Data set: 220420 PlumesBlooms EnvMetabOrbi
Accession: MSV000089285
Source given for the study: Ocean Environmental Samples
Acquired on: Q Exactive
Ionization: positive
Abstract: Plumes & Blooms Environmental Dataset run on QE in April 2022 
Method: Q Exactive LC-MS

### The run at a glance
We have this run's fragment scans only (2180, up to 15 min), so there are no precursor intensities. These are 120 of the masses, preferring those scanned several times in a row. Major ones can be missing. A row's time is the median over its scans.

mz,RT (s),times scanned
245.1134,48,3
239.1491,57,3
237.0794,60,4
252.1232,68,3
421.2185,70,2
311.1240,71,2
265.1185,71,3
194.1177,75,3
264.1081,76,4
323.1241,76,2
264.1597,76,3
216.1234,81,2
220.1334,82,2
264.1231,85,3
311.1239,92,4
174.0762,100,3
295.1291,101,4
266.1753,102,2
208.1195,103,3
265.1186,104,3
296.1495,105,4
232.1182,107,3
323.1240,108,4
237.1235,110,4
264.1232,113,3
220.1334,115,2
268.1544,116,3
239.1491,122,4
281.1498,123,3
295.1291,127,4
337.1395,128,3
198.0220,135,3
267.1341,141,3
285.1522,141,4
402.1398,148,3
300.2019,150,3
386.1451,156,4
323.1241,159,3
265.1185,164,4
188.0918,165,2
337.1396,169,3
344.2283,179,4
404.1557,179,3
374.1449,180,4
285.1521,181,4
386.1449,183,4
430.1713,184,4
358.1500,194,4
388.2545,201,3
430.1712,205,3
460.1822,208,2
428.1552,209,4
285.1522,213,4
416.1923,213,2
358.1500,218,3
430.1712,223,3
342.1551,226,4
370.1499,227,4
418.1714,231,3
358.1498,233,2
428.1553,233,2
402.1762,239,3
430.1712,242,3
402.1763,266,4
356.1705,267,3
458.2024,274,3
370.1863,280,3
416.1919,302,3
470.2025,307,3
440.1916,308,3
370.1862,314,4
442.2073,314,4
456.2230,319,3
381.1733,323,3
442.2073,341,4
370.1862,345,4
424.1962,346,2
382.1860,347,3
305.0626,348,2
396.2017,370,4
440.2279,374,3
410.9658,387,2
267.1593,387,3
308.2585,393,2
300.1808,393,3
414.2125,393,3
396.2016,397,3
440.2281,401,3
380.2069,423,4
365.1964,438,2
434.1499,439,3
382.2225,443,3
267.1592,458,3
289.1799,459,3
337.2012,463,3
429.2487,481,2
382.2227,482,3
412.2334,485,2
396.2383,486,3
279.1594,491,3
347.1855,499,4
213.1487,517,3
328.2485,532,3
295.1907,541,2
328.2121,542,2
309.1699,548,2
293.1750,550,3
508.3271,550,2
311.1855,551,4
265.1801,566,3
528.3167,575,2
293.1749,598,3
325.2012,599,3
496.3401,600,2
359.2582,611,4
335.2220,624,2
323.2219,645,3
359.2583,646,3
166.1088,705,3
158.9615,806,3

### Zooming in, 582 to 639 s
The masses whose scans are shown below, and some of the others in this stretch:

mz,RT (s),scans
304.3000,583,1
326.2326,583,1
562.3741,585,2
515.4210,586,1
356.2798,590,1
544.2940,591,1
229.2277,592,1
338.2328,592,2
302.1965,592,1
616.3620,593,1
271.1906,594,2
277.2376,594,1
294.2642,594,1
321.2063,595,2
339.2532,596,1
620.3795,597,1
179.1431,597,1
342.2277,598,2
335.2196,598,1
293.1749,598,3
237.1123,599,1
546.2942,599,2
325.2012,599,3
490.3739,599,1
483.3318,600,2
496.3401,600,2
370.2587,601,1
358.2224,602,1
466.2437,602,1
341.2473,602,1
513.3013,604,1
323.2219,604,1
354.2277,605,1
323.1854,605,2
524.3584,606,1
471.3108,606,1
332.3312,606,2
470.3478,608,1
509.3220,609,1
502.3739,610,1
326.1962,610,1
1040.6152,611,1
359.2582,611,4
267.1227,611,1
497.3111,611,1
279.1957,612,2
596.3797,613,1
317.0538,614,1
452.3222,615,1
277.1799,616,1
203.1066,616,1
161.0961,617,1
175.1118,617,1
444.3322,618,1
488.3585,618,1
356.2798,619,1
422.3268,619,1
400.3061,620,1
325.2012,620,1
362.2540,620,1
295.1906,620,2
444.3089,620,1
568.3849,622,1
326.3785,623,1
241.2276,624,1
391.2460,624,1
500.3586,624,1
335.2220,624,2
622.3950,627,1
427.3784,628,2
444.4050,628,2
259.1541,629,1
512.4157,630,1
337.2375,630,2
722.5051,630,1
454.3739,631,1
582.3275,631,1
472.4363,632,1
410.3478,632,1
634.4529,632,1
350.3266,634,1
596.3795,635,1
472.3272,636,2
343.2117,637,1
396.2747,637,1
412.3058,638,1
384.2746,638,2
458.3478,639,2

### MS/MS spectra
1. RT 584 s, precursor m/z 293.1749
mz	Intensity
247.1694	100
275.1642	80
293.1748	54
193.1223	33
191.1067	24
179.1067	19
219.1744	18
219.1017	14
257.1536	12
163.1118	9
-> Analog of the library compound (CC(C(=O)O)=C1CCC2(C)CCC(=O)C(C)C2C1=O); mass difference +28.0313, +C2H4. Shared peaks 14, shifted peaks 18. That gives C17H24O4 ([M+H]+). The link is tentative.
Assigned peaks:
163.1118: C11H15O+ loss of C6H10O3
179.1067: C11H15O2+ loss of C6H10O2
191.1067: C12H15O2+ loss of C5H10O2
219.1744: C15H23O+ loss of C2H2O3
247.1694: C16H23O2+ loss of CH2O2
257.1536: C17H21O2+ loss of 2 H2O
275.1642: C17H23O3+ loss of H2O
293.1748: C17H25O4+ precursor

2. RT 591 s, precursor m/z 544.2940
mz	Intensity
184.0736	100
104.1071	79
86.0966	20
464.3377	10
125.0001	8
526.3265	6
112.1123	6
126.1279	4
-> Formula candidates: C27H46NO8S+, score 0.51. Assuming C27H46NO8S+: assigned ions: 464.3377 C27H46NO5+, 126.1279 C8H16N+, 112.1123 C7H14N+, 104.1071 C5H14NO+, 86.0966 C5H12N+. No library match.

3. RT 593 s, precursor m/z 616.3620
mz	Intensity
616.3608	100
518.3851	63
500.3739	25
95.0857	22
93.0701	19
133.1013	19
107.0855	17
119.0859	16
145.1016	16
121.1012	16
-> Precursor loses H3PO4 to 518.3851. Fragments with one fitting formula: 121.1012 C9H13+, 119.0859 C9H11+, 107.0855 C8H11+, 95.0857 C7H11+, 93.0701 C7H9+. No confident formula. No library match.

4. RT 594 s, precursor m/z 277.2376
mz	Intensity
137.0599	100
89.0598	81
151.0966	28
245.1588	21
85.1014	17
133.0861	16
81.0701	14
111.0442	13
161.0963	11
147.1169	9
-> Composition C15H33O4+; not identified further.
Assigned peaks:
81.0701: C6H9+
85.1014: C6H13+ loss of C9H20O4
147.1169: C11H15+
151.0966: C6H15O4+ loss of C9H18

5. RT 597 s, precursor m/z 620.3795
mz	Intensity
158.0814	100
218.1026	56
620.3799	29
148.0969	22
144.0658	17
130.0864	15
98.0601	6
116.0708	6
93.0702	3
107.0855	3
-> Formula candidates: C34H54NO9+, score 0.81. Assuming C34H54NO9+: fragments: 218.1026 C9H16NO5+, 158.0814 C7H12NO3+. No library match.

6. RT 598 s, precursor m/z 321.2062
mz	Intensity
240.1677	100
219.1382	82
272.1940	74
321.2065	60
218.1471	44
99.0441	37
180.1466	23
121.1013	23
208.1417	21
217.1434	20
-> Tentative composition C19H29O4+.

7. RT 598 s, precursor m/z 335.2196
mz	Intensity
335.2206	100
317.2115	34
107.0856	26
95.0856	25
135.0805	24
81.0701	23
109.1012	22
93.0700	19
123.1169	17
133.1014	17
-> Composition C18H32NaO4+; not identified further. Another ion of the same compound would help confirm this.
Assigned peaks:
81.0701: C6H9+
93.0700: C7H9+
95.0856: C7H11+
107.0856: C8H11+
109.1012: C8H13+
123.1169: C9H15+
135.0805: C9H11O+
335.2206: C18H32NaO4+ precursor

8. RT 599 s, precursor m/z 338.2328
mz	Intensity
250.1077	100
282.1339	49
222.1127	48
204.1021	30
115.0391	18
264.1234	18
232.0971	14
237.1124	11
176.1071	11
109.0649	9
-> Tentative composition C19H32NO4+. A better scan would help confirm this. Much of the strong signal is not assigned to this ion.

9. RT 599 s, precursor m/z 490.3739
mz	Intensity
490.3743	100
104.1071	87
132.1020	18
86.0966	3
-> Likely LDGCC 16:0, CCCCCCCCCCCCCCCC(=O)OCC(O)COC(OCC[N+](C)(C)C)C(=O)[O-] or a close isomer (C26H51NO7, [M+H]+).
Assigned peaks:
104.1071: C5H14NO+
132.1020: C6H14NO2+
490.3743: C26H52NO7+ precursor

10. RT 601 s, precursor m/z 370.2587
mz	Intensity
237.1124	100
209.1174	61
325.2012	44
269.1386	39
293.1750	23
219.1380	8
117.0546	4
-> Tentative composition C20H36NO5+.
Assigned peaks:
117.0546: C5H9O3+
209.1174: C12H17O3+ loss of C8H19NO2
269.1386: C14H21O5+ loss of C6H15N
293.1750: C17H25O4+
325.2012: C18H29O5+ loss of C2H7N

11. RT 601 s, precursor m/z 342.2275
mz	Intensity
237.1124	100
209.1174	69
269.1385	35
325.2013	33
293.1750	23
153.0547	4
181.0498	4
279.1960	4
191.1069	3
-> C18H32NO5+; most likely C18H28O5 as [M+NH4]+. No structure assigned.
Assigned peaks:
209.1174: C12H17O3+ loss of C6H15NO2
269.1385: C14H21O5+ loss of C4H11N
293.1750: C17H25O4+
325.2013: C18H29O5+ loss of NH3

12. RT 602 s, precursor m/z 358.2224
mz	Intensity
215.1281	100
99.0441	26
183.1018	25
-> C18H32NO6+; most likely C18H28O6 as [M+NH4]+. No structure assigned. A better scan would help confirm this.
Assigned peaks:
99.0441: C5H7O2+
183.1018: C10H15O3+ loss of C8H17NO3
215.1281: C11H19O4+ loss of C7H13NO2

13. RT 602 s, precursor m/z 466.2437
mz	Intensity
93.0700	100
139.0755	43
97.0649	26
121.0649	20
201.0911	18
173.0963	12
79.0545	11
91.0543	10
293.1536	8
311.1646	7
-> C24H36NO8+; most likely C24H32O8 as [M+NH4]+. No structure assigned.
Assigned peaks:
79.0545: C6H7+
91.0543: C7H7+
93.0700: C7H9+
97.0649: C6H9O+
121.0649: C8H9O+
139.0755: C8H11O2+
173.0963: C12H13O+
201.0911: C13H13O2+

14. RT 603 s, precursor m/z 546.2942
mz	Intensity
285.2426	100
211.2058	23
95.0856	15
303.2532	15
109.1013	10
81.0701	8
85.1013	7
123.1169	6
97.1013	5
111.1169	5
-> Tentatively the lipid SQMG 14:0 (C23H44O11S, [M+NH4]+).
Assigned peaks:
81.0701: C6H9+
85.1013: C6H13+
95.0856: C7H11+
97.1013: C7H13+
109.1013: C8H13+
111.1169: C8H15+
123.1169: C9H15+
211.2058: C14H27O+
285.2426: C17H33O3+
303.2532: C17H35O4+

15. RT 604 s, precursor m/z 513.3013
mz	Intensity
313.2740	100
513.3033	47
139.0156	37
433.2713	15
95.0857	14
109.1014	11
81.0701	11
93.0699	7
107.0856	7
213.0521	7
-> Fragments with one fitting formula: 109.1014 C8H13+, 107.0856 C8H11+, 95.0857 C7H11+, 93.0699 C7H9+, 81.0701 C6H9+. Formula candidates: C29H46NaO4S+, score 0.10. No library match.

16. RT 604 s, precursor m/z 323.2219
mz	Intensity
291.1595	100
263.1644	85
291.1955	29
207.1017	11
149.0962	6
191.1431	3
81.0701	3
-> Tentative composition C19H31O4+.
Assigned peaks:
149.0962: C10H13O+ loss of C9H18O3
207.1017: C12H15O3+ loss of C7H16O
263.1644: C16H23O3+ loss of C3H8O
291.1955: C18H27O3+ loss of CH4O

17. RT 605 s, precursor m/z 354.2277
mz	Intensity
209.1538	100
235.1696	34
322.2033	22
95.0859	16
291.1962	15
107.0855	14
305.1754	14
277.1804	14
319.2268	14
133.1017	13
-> Tentative composition C19H32NO5+.
Assigned peaks:
95.0859: C7H11+
107.0855: C8H11+
209.1538: C13H21O2+ loss of C6H11NO3
235.1696: C15H23O2+ loss of C4H9NO3
277.1804: C17H25O3+ loss of C2H7NO2
291.1962: C18H27O3+ loss of CH5NO2
305.1754: C18H25O4+

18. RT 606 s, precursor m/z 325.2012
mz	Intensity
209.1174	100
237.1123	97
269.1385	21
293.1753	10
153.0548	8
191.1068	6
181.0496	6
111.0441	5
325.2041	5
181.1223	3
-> Appears at about the same time as scan 11, and together they fit one molecule, C18H28O5, as [M+NH4]+ there and [M+H]+ here. So this ion is probably C18H29O5+.
Assigned peaks:
111.0441: C6H7O2+
153.0548: C8H9O3+ loss of C10H20O2
181.0496: C9H9O4+ loss of C9H20O
191.1068: C12H15O2+ loss of C6H14O3
209.1174: C12H17O3+ loss of C6H12O2
237.1123: C13H17O4+ loss of C5H12O
269.1385: C14H21O5+ loss of C4H8
293.1753: C17H25O4+ loss of CH4O
325.2041: C18H29O5+ precursor

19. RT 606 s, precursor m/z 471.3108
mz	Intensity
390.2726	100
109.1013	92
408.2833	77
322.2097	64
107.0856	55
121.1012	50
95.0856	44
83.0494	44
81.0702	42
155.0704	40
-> Tentative composition C29H43O5+. This spectrum alone may not be enough to confirm it.
Assigned peaks:
81.0702: C6H9+
83.0494: C5H7O+
95.0856: C7H11+
107.0856: C8H11+
109.1013: C8H13+
121.1012: C9H13+
155.0704: C8H11O3+

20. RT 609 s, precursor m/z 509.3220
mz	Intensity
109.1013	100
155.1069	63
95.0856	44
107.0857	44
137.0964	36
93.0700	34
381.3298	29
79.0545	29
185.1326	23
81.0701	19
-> Fragments with one fitting formula: 155.1069 C9H15O2+, 137.0964 C9H13O+, 109.1013 C8H13+, 107.0857 C8H11+, 95.0856 C7H11+, 93.0700 C7H9+, 81.0701 C6H9+, 79.0545 C6H7+. Formula candidates: C27H45N2O7+, score 0.47. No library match.

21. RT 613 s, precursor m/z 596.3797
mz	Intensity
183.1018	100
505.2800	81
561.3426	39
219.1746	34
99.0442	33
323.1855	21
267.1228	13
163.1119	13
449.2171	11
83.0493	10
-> Precursor loses H2O + NH3 to 561.3426. Formula candidates: C32H54NO9+, score 0.62. If right, neutral C32H50O9, [M+NH4]+. Assuming C32H54NO9+: peaks explained: 561.3426 C32H49O8+, 323.1855 C18H27O5+, 267.1228 C14H19O5+, 219.1746 C15H23O+, 183.1018 C10H15O3+, 163.1119 C11H15O+, 99.0442 C5H7O2+, 83.0493 C5H7O+. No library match.

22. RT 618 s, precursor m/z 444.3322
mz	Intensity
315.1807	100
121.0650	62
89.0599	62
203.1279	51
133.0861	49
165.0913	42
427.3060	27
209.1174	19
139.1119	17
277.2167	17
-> Likely CC(C)(C)CC(C)(C)c1ccc(OCCOCCOCCOCCOCCO)cc1 (C24H42O6, [M+NH4]+). Class: Benzene and substituted derivatives.
Candidates for C24H42O6 [M+NH4]+, with the chance of each:
CC(C)(C)CC(C)(C)c1ccc(OCCOCCOCCOCCOCCO)cc1 (74%)
none of these (26%)
Assigned peaks:
121.0650: C8H9O+
139.1119: C9H15O+
165.0913: C10H13O2+
203.1279: C10H19O4+
209.1174: C12H17O3+
315.1807: C16H27O6+ (*c1ccc(OCCOCCOCCOCCOCCO)cc1)
427.3060: C24H43O6+ loss of NH3

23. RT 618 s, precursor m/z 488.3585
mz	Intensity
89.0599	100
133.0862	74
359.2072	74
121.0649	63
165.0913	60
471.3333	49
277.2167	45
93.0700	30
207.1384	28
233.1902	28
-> Tentatively CC(C)(C)CC(C)(C)c1ccc(OCCOCCOCCOCCOCCOCCO)cc1 (C26H46O7, [M+NH4]+). Class: Benzene and substituted derivatives.
Candidates for C26H46O7 [M+NH4]+, with the chance of each:
CC(C)(C)CC(C)(C)c1ccc(OCCOCCOCCOCCOCCOCCO)cc1 (50%)
none of these (50%)
Assigned peaks:
93.0700: C7H9+
121.0649: C8H9O+
165.0913: C10H13O2+
207.1384: C13H19O2+
233.1902: C16H25O+
359.2072: C18H31O7+ loss of C8H19N
471.3333: C26H47O7+ loss of NH3

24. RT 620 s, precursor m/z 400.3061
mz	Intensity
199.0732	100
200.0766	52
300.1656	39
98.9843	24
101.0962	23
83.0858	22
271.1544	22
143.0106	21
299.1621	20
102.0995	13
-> C22H42NO5+; most likely C22H38O5 as [M+NH4]+. No structure assigned. Much of the strong signal is not assigned to this ion.

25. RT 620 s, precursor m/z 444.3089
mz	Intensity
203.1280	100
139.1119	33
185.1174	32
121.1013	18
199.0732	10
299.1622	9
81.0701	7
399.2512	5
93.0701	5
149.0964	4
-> C20H47NO7P+; most likely C20H43O7P as [M+NH4]+. No structure assigned. A better scan would help confirm this.
Assigned peaks:
81.0701: C6H9+
93.0701: C7H9+
121.1013: C9H13+
139.1119: C9H15O+
149.0964: C10H13O+
185.1174: C10H17O3+
199.0732: C6H16O5P+
203.1280: C10H19O4+
299.1622: C12H28O6P+ loss of C8H19NO
399.2512: C18H40O7P+ loss of C2H7N

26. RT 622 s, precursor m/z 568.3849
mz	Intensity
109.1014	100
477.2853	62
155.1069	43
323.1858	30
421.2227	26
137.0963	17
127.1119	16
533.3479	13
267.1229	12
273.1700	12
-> C31H54NO8+; most likely C31H50O8 as [M+NH4]+. No structure assigned.
Assigned peaks:
109.1014: C8H13+
127.1119: C8H15O+
137.0963: C9H13O+
155.1069: C9H15O2+
267.1229: C14H19O5+
273.1700: C14H25O5+
323.1858: C18H27O5+
533.3479: C31H49O7+ loss of H2O + NH3

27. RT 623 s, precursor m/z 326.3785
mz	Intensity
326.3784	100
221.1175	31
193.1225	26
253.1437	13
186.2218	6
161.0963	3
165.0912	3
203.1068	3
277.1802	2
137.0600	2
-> No confident formula. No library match.

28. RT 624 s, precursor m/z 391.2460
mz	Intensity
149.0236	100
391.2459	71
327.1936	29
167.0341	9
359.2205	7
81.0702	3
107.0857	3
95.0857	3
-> Tentative composition C21H36NaO5+.
Assigned peaks:
149.0236: C8H5O3+
167.0341: C8H7O4+
359.2205: C20H32NaO4+ loss of CH4O
391.2459: C21H36NaO5+ precursor

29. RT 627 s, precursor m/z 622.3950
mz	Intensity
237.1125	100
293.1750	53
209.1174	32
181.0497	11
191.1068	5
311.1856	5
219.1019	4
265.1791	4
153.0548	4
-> Tentative composition C34H56NO9+.
Assigned peaks:
181.0497: C9H9O4+
191.1068: C12H15O2+
209.1174: C12H17O3+
219.1019: C13H15O3+
237.1125: C13H17O4+
293.1750: C17H25O4+
311.1856: C17H27O5+

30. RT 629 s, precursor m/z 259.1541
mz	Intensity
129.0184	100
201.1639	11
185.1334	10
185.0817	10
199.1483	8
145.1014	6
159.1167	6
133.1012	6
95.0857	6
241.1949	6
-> C13H23O5+; most likely C13H22O5 as [M+H]+. No structure assigned.
Candidates for C13H22O5 [M+H]+, with the chance of each:
dibutyl 2-acetylpropanedioate, CCCCOC(=O)C(C(C)=O)C(=O)OCCCC (12%)
dibutyl 3-oxopentanedioate, CCCCOC(=O)CC(=O)CC(=O)OCCCC (4%)
none of these (84%)
Assigned peaks:
95.0857: C7H11+ loss of C6H12O5
129.0184: C5H5O4+ loss of C8H18O
159.1167: C12H15+
185.0817: C9H13O4+ loss of C4H10O

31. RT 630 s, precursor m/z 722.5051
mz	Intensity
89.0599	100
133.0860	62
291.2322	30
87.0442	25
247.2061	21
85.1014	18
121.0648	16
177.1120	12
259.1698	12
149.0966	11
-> [M+NH4]+ of C37H68O12; a weak lead is CCCCCCCCCc1ccc(OCCOCCOCCOCCOCCOCCOCCOCCOCCOCCOCCO)cc1 or something close to it. Class: Phenol ethers.
Candidates for C37H68O12 [M+NH4]+, with the chance of each:
CCCCCCCCCc1ccc(OCCOCCOCCOCCOCCOCCOCCOCCOCCOCCOCCO)cc1 (34%)
CCCCCCC(C)(C)c1ccc(OCCOCCOCCOCCOCCOCCOCCOCCOCCOCCOCCO)cc1 (9%)
CCC(C)CCC(CC)c1ccc(OCCOCCOCCOCCOCCOCCOCCOCCOCCOCCOCCO)cc1 (4%)
none of these (53%)
Assigned peaks:
85.1014: C6H13+
87.0442: C4H7O2+
89.0599: C4H9O2+
121.0648: C8H9O+
149.0966: C10H13O+
177.1120: C8H17O4+
247.2061: C17H27O+
259.1698: C17H23O2+
291.2322: C19H31O2+

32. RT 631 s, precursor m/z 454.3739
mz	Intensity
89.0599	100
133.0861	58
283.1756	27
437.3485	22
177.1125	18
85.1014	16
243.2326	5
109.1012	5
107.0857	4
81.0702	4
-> [M+NH4]+ of C23H48O7; a weak lead is CCCCCCCCCCCOCCOCCOCCOCCOCCOCCO or something close to it. Class: Organooxygen compounds.
Assigned peaks:
85.1014: C6H13+
89.0599: C4H9O2+
109.1012: C8H13+
177.1125: C8H17O4+
243.2326: C15H31O2+
283.1756: C12H27O7+ loss of C11H25N
437.3485: C23H49O7+ loss of NH3

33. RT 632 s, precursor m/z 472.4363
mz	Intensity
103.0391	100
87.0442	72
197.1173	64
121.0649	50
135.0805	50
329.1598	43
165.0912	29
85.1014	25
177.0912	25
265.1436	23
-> Tentative composition C28H58NO4+.
Assigned peaks:
85.1014: C6H13+
87.0442: C4H7O2+
103.0391: C4H7O3+
121.0649: C8H9O+
135.0805: C9H11O+
165.0912: C10H13O2+
197.1173: C11H17O3+

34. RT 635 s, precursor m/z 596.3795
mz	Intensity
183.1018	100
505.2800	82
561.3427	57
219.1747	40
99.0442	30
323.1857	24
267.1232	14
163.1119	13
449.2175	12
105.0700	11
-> Precursor loses H2O + NH3 to 561.3427. Fragments with one fitting formula: 163.1119 C11H15O+, 105.0700 C8H9+, 99.0442 C5H7O2+. No confident formula. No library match.

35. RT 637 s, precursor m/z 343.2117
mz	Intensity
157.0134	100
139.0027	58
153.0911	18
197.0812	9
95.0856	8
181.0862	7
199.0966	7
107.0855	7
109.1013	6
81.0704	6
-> C18H31O6+; most likely C18H30O6 as [M+H]+. No structure assigned.
Assigned peaks:
81.0704: C6H9+
95.0856: C7H11+
107.0855: C8H11+
109.1013: C8H13+
153.0911: C9H13O2+ loss of C9H18O4
157.0134: C6H5O5+ loss of C12H26O
181.0862: C10H13O3+ loss of C8H18O3
197.0812: C10H13O4+ loss of C8H18O2
199.0966: C10H15O4+ loss of C8H16O2

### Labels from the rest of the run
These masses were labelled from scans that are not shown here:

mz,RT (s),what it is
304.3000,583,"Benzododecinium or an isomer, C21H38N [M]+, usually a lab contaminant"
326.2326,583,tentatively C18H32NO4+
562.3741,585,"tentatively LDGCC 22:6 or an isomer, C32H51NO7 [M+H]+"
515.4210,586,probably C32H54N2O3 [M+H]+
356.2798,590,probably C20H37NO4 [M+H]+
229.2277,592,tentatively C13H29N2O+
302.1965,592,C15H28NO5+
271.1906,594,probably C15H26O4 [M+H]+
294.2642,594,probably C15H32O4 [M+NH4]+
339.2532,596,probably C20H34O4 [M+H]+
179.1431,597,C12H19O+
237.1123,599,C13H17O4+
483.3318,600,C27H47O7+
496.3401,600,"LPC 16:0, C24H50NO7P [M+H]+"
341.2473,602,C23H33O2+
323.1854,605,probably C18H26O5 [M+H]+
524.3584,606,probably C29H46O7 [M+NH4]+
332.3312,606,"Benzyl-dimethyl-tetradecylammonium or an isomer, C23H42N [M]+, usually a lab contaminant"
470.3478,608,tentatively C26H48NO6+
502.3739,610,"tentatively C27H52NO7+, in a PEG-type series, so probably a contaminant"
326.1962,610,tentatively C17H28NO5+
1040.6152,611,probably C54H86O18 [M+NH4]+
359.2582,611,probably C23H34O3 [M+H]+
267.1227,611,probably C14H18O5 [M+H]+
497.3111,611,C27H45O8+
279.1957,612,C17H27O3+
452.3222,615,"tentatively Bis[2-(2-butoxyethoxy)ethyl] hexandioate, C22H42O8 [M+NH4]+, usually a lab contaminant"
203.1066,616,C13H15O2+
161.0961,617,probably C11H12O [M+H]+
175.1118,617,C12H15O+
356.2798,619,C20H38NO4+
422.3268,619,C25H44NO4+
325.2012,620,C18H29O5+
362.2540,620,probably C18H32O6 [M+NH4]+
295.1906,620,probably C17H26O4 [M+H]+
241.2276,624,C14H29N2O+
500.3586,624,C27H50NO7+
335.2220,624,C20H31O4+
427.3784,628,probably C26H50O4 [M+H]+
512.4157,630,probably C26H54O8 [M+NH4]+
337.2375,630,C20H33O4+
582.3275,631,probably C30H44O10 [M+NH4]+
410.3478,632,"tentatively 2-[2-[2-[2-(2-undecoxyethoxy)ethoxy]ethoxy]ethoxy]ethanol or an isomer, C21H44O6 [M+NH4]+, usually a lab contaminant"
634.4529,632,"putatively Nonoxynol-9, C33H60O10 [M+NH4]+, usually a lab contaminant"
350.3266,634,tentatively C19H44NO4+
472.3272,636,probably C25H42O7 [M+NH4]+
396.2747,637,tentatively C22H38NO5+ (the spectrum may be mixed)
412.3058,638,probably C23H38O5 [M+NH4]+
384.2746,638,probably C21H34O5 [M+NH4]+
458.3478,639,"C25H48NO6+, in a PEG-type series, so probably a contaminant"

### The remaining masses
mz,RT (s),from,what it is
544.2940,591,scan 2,not assigned
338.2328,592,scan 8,tentatively C19H32NO4+ (the spectrum may be mixed)
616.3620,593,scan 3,not assigned
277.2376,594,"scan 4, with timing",probably [M+H]+ of the molecule that gives 294.2642 (C15H32O4)
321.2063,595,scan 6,tentatively C19H29O4+
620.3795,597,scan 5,not assigned
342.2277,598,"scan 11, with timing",probably [M+NH4]+ of the molecule that gives 325.2012 (C18H28O5)
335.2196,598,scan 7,probably C18H32NaO4+
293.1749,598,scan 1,probably C17H24O4 [M+H]+
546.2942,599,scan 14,"tentatively SQMG 14:0, C23H44O11S [M+NH4]+"
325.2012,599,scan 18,probably C18H28O5 [M+H]+
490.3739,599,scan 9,"likely LDGCC 16:0 or an isomer, C26H51NO7 [M+H]+"
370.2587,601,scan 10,tentatively C20H36NO5+
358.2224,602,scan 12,probably C18H28O6 [M+NH4]+
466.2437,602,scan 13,probably C24H32O8 [M+NH4]+
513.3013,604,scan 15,not assigned
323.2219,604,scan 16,tentatively C19H31O4+
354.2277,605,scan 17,tentatively C19H32NO5+
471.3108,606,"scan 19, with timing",probably [M+H-2H2O]+ of the molecule that gives 524.3584 (C29H46O7)
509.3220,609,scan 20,not assigned
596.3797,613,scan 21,not assigned
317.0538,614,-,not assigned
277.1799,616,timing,probably [M+H-H2O]+ of the molecule that gives 295.1906 (C17H26O4)
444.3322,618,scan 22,"likely CC(C)(C)CC(C)(C)c1ccc(OCCOCCOCCOCCOCCO)cc1, C24H42O6 [M+NH4]+, usually a lab contaminant"
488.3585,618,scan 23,"tentatively CC(C)(C)CC(C)(C)c1ccc(OCCOCCOCCOCCOCCOCCO)cc1, C26H46O7 [M+NH4]+, usually a lab contaminant"
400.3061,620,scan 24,probably C22H38O5 [M+NH4]+ (the spectrum may be mixed)
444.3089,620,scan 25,probably C20H43O7P [M+NH4]+
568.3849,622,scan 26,probably C31H50O8 [M+NH4]+
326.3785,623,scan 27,not assigned
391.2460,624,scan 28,tentatively C21H36NaO5+
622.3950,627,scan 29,tentatively C34H56NO9+
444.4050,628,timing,probably [M+NH4]+ of the molecule that gives 427.3784 (C26H50O4)
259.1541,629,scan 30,probably C13H22O5 [M+H]+
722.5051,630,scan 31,"tentatively CCCCCCCCCc1ccc(OCCOCCOCCOCCOCCOCCOCCOCCOCCOCCOCCO)cc1 or an isomer, C37H68O12 [M+NH4]+, usually a lab contaminant"
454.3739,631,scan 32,"tentatively CCCCCCCCCCCOCCOCCOCCOCCOCCOCCO or an isomer, C23H48O7 [M+NH4]+, usually a lab contaminant"
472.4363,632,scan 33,tentatively C28H58NO4+
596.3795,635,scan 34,not assigned
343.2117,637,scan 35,probably C18H30O6 [M+H]+

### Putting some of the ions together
- At 594 s, 2 masses probably come from one molecule, C15H32O4: 294.2642 [M+NH4]+ and 277.2376 [M+H]+.
- At 599 s, 2 masses probably come from one molecule, C18H28O5: 325.2012 [M+H]+ and 342.2277 [M+NH4]+.
- At 606 s, 2 masses probably come from one molecule, C29H46O7: 524.3584 [M+NH4]+ and 471.3108 [M+H-2H2O]+.
- At 620 s, 2 masses probably come from one molecule, C17H26O4: 295.1906 [M+H]+ and 277.1799 [M+H-H2O]+.
- At 628 s, 2 masses probably come from one molecule, C26H50O4: 427.3784 [M+H]+ and 444.4050 [M+NH4]+.